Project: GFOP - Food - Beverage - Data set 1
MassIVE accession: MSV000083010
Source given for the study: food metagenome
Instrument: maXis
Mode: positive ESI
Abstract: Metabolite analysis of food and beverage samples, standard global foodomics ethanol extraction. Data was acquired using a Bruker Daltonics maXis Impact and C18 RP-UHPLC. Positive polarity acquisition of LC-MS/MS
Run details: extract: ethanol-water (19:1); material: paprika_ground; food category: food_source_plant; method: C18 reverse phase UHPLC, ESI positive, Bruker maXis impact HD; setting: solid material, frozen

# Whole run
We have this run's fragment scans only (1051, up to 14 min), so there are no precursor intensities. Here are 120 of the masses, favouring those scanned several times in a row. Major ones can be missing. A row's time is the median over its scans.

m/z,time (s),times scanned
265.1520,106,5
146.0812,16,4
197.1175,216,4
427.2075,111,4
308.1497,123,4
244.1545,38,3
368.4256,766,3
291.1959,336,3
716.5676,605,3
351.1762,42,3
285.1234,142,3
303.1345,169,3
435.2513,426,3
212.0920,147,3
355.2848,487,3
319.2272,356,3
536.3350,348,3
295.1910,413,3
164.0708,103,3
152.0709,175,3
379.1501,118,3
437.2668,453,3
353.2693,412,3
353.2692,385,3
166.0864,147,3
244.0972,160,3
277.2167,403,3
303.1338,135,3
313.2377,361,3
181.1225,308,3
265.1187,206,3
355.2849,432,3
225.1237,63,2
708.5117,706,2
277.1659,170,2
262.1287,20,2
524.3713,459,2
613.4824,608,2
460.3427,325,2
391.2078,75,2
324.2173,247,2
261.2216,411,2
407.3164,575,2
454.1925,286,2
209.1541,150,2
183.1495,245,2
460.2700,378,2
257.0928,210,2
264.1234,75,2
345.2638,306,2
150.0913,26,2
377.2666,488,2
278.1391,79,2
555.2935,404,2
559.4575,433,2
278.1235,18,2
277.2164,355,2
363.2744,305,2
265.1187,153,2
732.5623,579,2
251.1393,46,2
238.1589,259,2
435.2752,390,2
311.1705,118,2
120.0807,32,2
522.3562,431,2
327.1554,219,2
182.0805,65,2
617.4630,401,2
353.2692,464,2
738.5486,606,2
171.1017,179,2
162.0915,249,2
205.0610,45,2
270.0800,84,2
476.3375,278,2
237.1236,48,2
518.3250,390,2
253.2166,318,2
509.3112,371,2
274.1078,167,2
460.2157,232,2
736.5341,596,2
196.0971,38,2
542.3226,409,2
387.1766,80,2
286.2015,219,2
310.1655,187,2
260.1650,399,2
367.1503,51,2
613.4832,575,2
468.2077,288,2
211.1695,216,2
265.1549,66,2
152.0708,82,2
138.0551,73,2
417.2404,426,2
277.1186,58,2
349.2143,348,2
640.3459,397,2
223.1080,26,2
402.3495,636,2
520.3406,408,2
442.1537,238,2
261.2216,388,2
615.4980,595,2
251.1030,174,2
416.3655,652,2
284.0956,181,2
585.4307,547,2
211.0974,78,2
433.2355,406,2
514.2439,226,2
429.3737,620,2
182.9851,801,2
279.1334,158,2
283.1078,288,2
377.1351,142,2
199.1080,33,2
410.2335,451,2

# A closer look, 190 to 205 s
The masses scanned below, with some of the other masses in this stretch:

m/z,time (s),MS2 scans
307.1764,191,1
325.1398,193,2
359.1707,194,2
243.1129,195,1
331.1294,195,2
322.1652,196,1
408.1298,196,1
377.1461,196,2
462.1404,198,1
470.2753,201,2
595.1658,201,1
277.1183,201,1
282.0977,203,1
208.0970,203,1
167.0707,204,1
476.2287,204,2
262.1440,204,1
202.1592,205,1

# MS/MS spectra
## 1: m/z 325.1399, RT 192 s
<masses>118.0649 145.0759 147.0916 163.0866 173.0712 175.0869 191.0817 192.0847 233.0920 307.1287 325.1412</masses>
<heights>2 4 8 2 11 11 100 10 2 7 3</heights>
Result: Likely Quinoxalinedione + 2Methyl +, Cc1cc2[nH]c(=O)c(=O)n(CC(O)C(O)C(O)CO)c2cc1C (C15H20N2O6, [M+H]+). (p = 0.79).
Candidates for C15H20N2O6 [M+H]+, with the chance of each: Quinoxalinedione + 2Methyl +, Cc1cc2[nH]c(=O)c(=O)n(CC(O)C(O)C(O)CO)c2cc1C 0.79; Cc1cc2[nH]c(=O)c(=O)[nH]c2c(CC(O)C(O)C(O)CO)c1C 0.05; not listed 0.16
Assigned peaks: m/z 147.0916 C9H11N2+ (loss of C6H10O6); m/z 173.0712 C10H9N2O+ (loss of C5H12O5); m/z 175.0869 C10H11N2O+ (loss of C5H10O5); m/z 191.0817 C10H11N2O2+ from *n1c(=O)c(=O)[nH]c2cc(C)c(C)cc21; m/z 307.1287 C15H19N2O5+ (loss of H2O); m/z 325.1412 precursor

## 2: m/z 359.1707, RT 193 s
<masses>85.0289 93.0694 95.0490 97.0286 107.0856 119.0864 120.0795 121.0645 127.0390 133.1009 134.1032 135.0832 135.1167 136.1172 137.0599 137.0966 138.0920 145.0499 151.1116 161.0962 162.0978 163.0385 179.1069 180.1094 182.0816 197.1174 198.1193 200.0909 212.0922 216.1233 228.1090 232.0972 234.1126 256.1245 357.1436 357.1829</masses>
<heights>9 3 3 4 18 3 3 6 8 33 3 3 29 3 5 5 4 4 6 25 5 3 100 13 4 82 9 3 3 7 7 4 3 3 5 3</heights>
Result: C17H27O8+; most likely C17H26O8 as [M+H]+. No structure assigned. (p = 0.97).
Candidates for C17H26O8 [M+H]+, with the chance of each: CC1(C)CC(OC2OC(CO)C(O)C(O)C2O)CC2(C)OC(=O)C=C12 0.49; not listed 0.51
Assigned peaks: m/z 85.0289 C4H5O2+; m/z 97.0286 C5H5O2+; m/z 107.0856 C8H11+; m/z 121.0645 C8H9O+; m/z 127.0390 C6H7O3+; m/z 133.1009 C10H13+; m/z 135.1167 C10H15+; m/z 137.0599 C8H9O2+; m/z 137.0966 C9H13O+; m/z 145.0499 C6H9O4+; m/z 151.1116 C10H15O+; m/z 161.0962 C11H13O+ (loss of C6H14O7); m/z 179.1069 C11H15O2+ (loss of C6H12O6); m/z 197.1174 C11H17O3+ (loss of C6H10O5)

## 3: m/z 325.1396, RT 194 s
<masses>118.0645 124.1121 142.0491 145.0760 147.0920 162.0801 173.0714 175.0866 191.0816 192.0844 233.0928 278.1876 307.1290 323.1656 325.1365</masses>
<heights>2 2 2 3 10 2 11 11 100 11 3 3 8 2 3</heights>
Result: Likely Quinoxalinedione + 2Methyl +, Cc1cc2[nH]c(=O)c(=O)n(CC(O)C(O)C(O)CO)c2cc1C (C15H20N2O6, [M+H]+). (p = 0.78).
Candidates for C15H20N2O6 [M+H]+, with the chance of each: Quinoxalinedione + 2Methyl +, Cc1cc2[nH]c(=O)c(=O)n(CC(O)C(O)C(O)CO)c2cc1C 0.78; Cc1cc2[nH]c(=O)c(=O)[nH]c2c(CC(O)C(O)C(O)CO)c1C 0.05; not listed 0.17
Assigned peaks: m/z 147.0920 C9H11N2+ (loss of C6H10O6); m/z 173.0714 C10H9N2O+ (loss of C5H12O5); m/z 175.0866 C10H11N2O+ (loss of C5H10O5); m/z 191.0816 C10H11N2O2+ from *n1c(=O)c(=O)[nH]c2cc(C)c(C)cc21; m/z 307.1290 C15H19N2O5+ (loss of H2O); m/z 325.1365 precursor

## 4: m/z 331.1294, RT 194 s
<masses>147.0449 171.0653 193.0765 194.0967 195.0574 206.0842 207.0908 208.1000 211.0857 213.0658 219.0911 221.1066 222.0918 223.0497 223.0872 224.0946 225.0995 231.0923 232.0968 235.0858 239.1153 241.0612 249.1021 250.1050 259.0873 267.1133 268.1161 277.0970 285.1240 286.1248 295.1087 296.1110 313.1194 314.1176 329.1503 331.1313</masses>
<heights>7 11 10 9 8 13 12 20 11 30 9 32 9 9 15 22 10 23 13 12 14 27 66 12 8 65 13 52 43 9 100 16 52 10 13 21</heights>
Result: C17H19N2O5+; most likely C17H18N2O5 as [M+H]+. No structure assigned. (p = 0.98).
Assigned peaks: m/z 147.0449 C9H7O2+ (loss of C8H12N2O3); m/z 171.0653 C8H11O4+ (loss of C9H8N2O); m/z 193.0765 C13H9N2+ (loss of C4H10O5); m/z 194.0967 C14H12N+ (loss of C3H7NO5); m/z 206.0842 C14H10N2+•; m/z 207.0908 C14H11N2+ (loss of C3H8O5); m/z 208.1000 C14H12N2+•; m/z 211.0857 C13H11N2O+ (loss of C4H8O4); m/z 213.0658 C12H9N2O2+ (loss of C5H10O3); m/z 219.0911 C15H11N2+; m/z 221.1066 C15H13N2+ (loss of C2H6O5); m/z 222.0918 C15H12NO+ (loss of C2H7NO4); m/z 223.0872 C14H11N2O+ (loss of C3H8O4); m/z 224.0946 C14H12N2O+•; m/z 231.0923 C16H11N2+; m/z 232.0968 C13H14NO3+ (loss of C4H5NO2); m/z 235.0858 C15H11N2O+; m/z 241.0612 C13H9N2O3+ (loss of C4H10O2); m/z 249.1021 C16H13N2O+; m/z 259.0873 C17H11N2O+; m/z 267.1133 C16H15N2O2+ (loss of CH2O2 + H2O); m/z 277.0970 C17H13N2O2+ (loss of 3 H2O); m/z 285.1240 C16H17N2O3+ (loss of CH2O2); m/z 295.1087 C17H15N2O3+ (loss of 2 H2O); m/z 313.1194 C17H17N2O4+ (loss of H2O); m/z 331.1313 precursor

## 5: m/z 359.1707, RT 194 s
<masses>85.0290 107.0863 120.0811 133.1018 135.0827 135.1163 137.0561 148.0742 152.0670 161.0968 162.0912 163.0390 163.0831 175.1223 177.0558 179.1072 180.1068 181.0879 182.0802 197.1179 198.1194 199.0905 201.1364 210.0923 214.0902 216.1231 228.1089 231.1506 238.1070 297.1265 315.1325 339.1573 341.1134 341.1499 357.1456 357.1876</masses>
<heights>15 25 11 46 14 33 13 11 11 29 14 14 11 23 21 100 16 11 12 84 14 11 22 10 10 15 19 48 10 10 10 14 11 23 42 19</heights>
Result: Losses from the precursor: C6H10O5 to 197.1179, C6H12O6 to 179.1072. Small ions: 135.1163 C10H15+, 133.1018 C10H13+, 120.0811 C8H10N+, 85.0290 C4H5O2+.

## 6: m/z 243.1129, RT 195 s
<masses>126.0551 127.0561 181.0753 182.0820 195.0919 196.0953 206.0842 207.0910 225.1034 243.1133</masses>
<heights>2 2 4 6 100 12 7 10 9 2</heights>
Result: C14H15N2O2+; most likely C14H14N2O2 as [M+H]+. No structure assigned. (p = 0.99).
Candidates for C14H14N2O2 [M+H]+, with the chance of each: Fusarindole C, OCCC(O)c1nccc2c1[nH]c1ccccc12 0.45; 2-(10-hydroxyphenazin-5-yl)ethanol, OCCN1c2ccccc2N(O)c2ccccc21 0.13; Cordysinin E, OCC(O)Cc1nccc2c1[nH]c1ccccc12 0.05; not listed 0.37
Assigned peaks: m/z 181.0753 C12H9N2+ (loss of C2H6O2); m/z 195.0919 C13H11N2+ (loss of CH4O2); m/z 207.0910 C14H11N2+ (loss of 2 H2O); m/z 243.1133 precursor

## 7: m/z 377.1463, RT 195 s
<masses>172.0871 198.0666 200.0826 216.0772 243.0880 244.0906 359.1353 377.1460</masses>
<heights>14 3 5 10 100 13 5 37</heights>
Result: Neutral formula C17H20N4O6 ([M+H]+); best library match Riboflavin, SMILES OCC(O)C(O)C(O)Cn1c2nc(=O)nc(O)c-2nc2cc(C)c(C)cc21.
Assigned peaks: m/z 172.0871 C10H10N3+; m/z 198.0666 C11H8N3O+ (loss of C6H13NO5); m/z 200.0826 C11H10N3O+ (loss of C6H11NO5); m/z 243.0880 C12H11N4O2+ from *n1c2nc(=O)nc(O)c-2nc2cc(C)c(C)cc21; m/z 359.1353 C17H19N4O5+ (loss of H2O); m/z 377.1460 precursor

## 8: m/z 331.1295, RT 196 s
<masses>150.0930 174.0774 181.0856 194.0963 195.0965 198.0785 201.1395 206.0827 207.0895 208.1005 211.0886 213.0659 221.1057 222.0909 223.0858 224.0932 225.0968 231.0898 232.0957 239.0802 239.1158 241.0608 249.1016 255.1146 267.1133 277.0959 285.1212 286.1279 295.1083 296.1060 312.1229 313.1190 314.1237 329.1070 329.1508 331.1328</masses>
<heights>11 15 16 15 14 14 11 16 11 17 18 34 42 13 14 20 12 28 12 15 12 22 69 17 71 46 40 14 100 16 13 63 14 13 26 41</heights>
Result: C17H19N2O5+; most likely C17H18N2O5 as [M+H]+. No structure assigned. (p = 0.95). Likely class: Harmala alkaloids.
Assigned peaks: m/z 181.0856 C10H13O3+ (loss of C7H6N2O2); m/z 194.0963 C14H12N+ (loss of C3H7NO5); m/z 198.0785 C12H10N2O+•; m/z 201.1395 C13H17N2+ (loss of C4H2O5); m/z 207.0895 C11H13NO3+•; m/z 208.1005 C14H12N2+•; m/z 213.0659 C12H9N2O2+ (loss of C5H10O3); m/z 221.1057 C12H15NO3+•; m/z 222.0909 C15H12NO+ (loss of C2H7NO4); m/z 223.0858 C14H11N2O+ (loss of C3H8O4); m/z 231.0898 C13H13NO3+•; m/z 241.0608 C13H9N2O3+ (loss of C4H10O2); m/z 249.1016 C16H13N2O+; m/z 267.1133 C16H15N2O2+ (loss of CH2O2 + H2O); m/z 295.1083 C17H15N2O3+ (loss of 2 H2O); m/z 313.1190 C17H17N2O4+ (loss of H2O); m/z 331.1328 precursor

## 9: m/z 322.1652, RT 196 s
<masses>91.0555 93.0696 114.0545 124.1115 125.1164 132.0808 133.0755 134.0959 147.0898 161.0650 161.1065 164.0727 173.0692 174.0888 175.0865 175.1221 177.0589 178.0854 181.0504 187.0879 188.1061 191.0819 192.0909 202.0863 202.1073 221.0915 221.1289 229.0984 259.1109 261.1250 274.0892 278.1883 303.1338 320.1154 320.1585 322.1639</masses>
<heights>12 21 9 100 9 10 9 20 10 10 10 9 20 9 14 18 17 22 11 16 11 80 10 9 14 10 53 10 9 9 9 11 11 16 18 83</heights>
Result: Ion formula probably C17H24NO5+.

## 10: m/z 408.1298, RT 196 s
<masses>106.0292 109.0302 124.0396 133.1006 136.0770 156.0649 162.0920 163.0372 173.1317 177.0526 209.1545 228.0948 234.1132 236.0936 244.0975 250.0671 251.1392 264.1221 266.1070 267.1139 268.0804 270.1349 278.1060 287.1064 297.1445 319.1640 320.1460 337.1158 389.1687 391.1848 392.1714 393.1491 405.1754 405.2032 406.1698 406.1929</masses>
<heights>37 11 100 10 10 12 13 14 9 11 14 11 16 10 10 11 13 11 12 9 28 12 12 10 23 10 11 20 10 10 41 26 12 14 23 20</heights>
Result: Ion formula C19H22NO9+; adduct and structure open. This scan alone may not settle the call.

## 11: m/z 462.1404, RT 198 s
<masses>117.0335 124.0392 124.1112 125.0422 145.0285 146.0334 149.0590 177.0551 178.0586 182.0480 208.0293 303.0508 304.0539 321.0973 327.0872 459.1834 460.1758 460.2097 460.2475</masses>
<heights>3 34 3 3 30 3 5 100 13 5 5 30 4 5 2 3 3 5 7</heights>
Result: C22H24NO10+; most likely C22H23NO10 as [M+H]+. No structure assigned. (p = 0.91). Likely class: Cinnamic acids and derivatives.
Candidates for C22H23NO10 [M+H]+, with the chance of each: COc1cc(C=CC(=O)OCC2OC(OC(=O)c3cccnc3)C(O)C(O)C2O)ccc1O (in silico) 0.10; COc1cc(C=CC(=O)OCC2OC([n+]3cccc(C(=O)[O-])c3)C(O)C(O)C2O)ccc1O (in silico) 0.06; not listed 0.84
Assigned peaks: m/z 124.0392 C6H6NO2+; m/z 145.0285 C9H5O2+; m/z 149.0590 C9H9O2+; m/z 177.0551 C10H9O3+; m/z 303.0508 C15H11O7+ (loss of C7H13NO3); m/z 321.0973 C16H17O7+ (loss of C6H7NO3)

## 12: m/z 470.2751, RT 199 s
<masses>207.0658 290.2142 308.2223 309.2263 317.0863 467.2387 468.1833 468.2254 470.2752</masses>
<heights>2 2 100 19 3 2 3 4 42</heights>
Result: C24H40NO8+; most likely C24H39NO8 as [M+H]+. No structure assigned. (p = 0.77).
Assigned peaks: m/z 308.2223 C18H30NO3+ (loss of C6H10O5); m/z 470.2752 precursor

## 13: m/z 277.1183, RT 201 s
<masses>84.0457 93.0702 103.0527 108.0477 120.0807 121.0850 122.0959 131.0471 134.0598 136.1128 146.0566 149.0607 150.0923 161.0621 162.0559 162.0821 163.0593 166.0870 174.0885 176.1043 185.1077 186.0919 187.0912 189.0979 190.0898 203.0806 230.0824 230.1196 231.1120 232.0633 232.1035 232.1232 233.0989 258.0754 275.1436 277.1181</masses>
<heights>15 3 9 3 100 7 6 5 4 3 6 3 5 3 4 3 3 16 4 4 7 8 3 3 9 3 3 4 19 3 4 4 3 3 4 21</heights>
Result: C14H17N2O4+; most likely C14H16N2O4 as [M+H]+. No structure assigned. (p = 0.90). Likely class: Carboxylic acids and derivatives.
Candidates for C14H18N2O5 [M+H-H2O]+, with the chance of each: Glutamylphenylalanine, NC(CCC(=O)NC(Cc1ccccc1)C(=O)O)C(=O)O 0.10; not listed 0.90
Assigned peaks: m/z 120.0807 C8H10N+ (loss of C6H7NO4); m/z 122.0959 C8H12N+ (loss of C6H5NO4); m/z 150.0923 C9H12NO+ (loss of C5H5NO3); m/z 162.0559 C9H8NO2+ (loss of C5H9NO2); m/z 166.0870 C9H12NO2+ (loss of C5H5NO2); m/z 185.1077 C12H13N2+ (loss of C2H4O4); m/z 186.0919 C12H12NO+ (loss of C2H5NO3); m/z 231.1120 C13H15N2O2+ (loss of CH2O2); m/z 277.1181 precursor

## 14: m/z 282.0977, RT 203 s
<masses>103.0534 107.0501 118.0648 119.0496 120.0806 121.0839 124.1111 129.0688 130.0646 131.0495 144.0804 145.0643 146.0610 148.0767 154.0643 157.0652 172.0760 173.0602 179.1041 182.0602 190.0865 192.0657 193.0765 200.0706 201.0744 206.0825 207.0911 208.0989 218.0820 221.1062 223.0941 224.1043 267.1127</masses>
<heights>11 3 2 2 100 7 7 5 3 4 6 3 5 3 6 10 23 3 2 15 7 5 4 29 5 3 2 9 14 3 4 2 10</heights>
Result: C13H16NO6+; most likely C13H15NO6 as [M+H]+. No structure assigned. (p = 0.92).
Candidates for C13H15NO6 [M+H]+, with the chance of each: O=C(O)CC(O)C(=O)NC(Cc1ccccc1)C(=O)O (in silico) 0.15; O=C(CC(O)C(=O)O)NC(Cc1ccccc1)C(=O)O (in silico) 0.07; not listed 0.78
Assigned peaks: m/z 103.0534 C8H7+ (loss of C5H9NO6); m/z 120.0806 C8H10N+ (loss of C5H6O6); m/z 131.0495 C9H7O+ (loss of C4H9NO5); m/z 144.0804 C10H10N+ (loss of C3H6O6); m/z 146.0610 C9H8NO+ (loss of C4H8O5); m/z 154.0643 C11H8N+; m/z 157.0652 C11H9O+ (loss of C2H7NO5); m/z 172.0760 C11H10NO+ (loss of C2H6O5); m/z 182.0602 C12H8NO+; m/z 190.0865 C11H12NO2+ (loss of C2H4O4); m/z 192.0657 C10H10NO3+ (loss of C3H6O3); m/z 200.0706 C12H10NO2+; m/z 218.0820 C12H12NO3+ (loss of CH2O2 + H2O)

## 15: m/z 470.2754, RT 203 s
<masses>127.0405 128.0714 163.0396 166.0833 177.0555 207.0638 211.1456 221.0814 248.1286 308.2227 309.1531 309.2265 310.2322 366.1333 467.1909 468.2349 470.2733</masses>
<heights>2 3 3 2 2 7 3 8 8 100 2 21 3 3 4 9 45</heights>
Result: C24H40NO8+; most likely C24H39NO8 as [M+H]+. No structure assigned. (p = 0.72).
Assigned peaks: m/z 221.0814 C12H13O4+; m/z 248.1286 C14H18NO3+; m/z 308.2227 C18H30NO3+ (loss of C6H10O5); m/z 470.2733 precursor

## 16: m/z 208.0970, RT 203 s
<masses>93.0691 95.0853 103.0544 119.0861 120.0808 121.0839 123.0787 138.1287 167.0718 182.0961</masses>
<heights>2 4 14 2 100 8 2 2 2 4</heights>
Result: Likely N-acetylphenylalanine, CC(=O)NC(Cc1ccccc1)C(=O)O (C11H13NO3, [M+H]+). (p = 0.87). Likely class: Carboxylic acids and derivatives.
Candidates for C11H13NO3 [M+H]+, with the chance of each: N-acetylphenylalanine, CC(=O)NC(Cc1ccccc1)C(=O)O 0.87; not listed 0.13
Assigned peaks: m/z 95.0853 C7H11+ (loss of C4H3NO3); m/z 103.0544 C8H7+ (loss of C3H7NO3); m/z 120.0808 C8H10N+ phenylalanine immonium

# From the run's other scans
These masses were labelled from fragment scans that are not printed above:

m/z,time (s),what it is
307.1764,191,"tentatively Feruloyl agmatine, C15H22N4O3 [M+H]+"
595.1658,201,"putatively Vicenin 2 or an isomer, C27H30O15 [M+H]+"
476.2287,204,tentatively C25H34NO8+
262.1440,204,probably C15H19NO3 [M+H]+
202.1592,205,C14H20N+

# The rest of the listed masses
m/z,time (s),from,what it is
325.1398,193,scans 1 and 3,"likely Quinoxalinedione + 2Methyl +, C15H20N2O6 [M+H]+"
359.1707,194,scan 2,probably C17H26O8 [M+H]+
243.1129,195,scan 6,probably C14H14N2O2 [M+H]+
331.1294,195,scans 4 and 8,probably C17H18N2O5 [M+H]+
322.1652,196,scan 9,tentatively C17H24NO5+
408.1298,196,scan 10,probably C19H22NO9+
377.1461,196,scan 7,"putatively Riboflavin, C17H20N4O6 [M+H]+"
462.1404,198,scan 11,probably C22H23NO10 [M+H]+
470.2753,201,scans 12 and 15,probably C24H39NO8 [M+H]+
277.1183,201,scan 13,probably C14H16N2O4 [M+H]+
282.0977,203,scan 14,probably C13H15NO6 [M+H]+
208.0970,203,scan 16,"likely N-acetylphenylalanine, C11H13NO3 [M+H]+"
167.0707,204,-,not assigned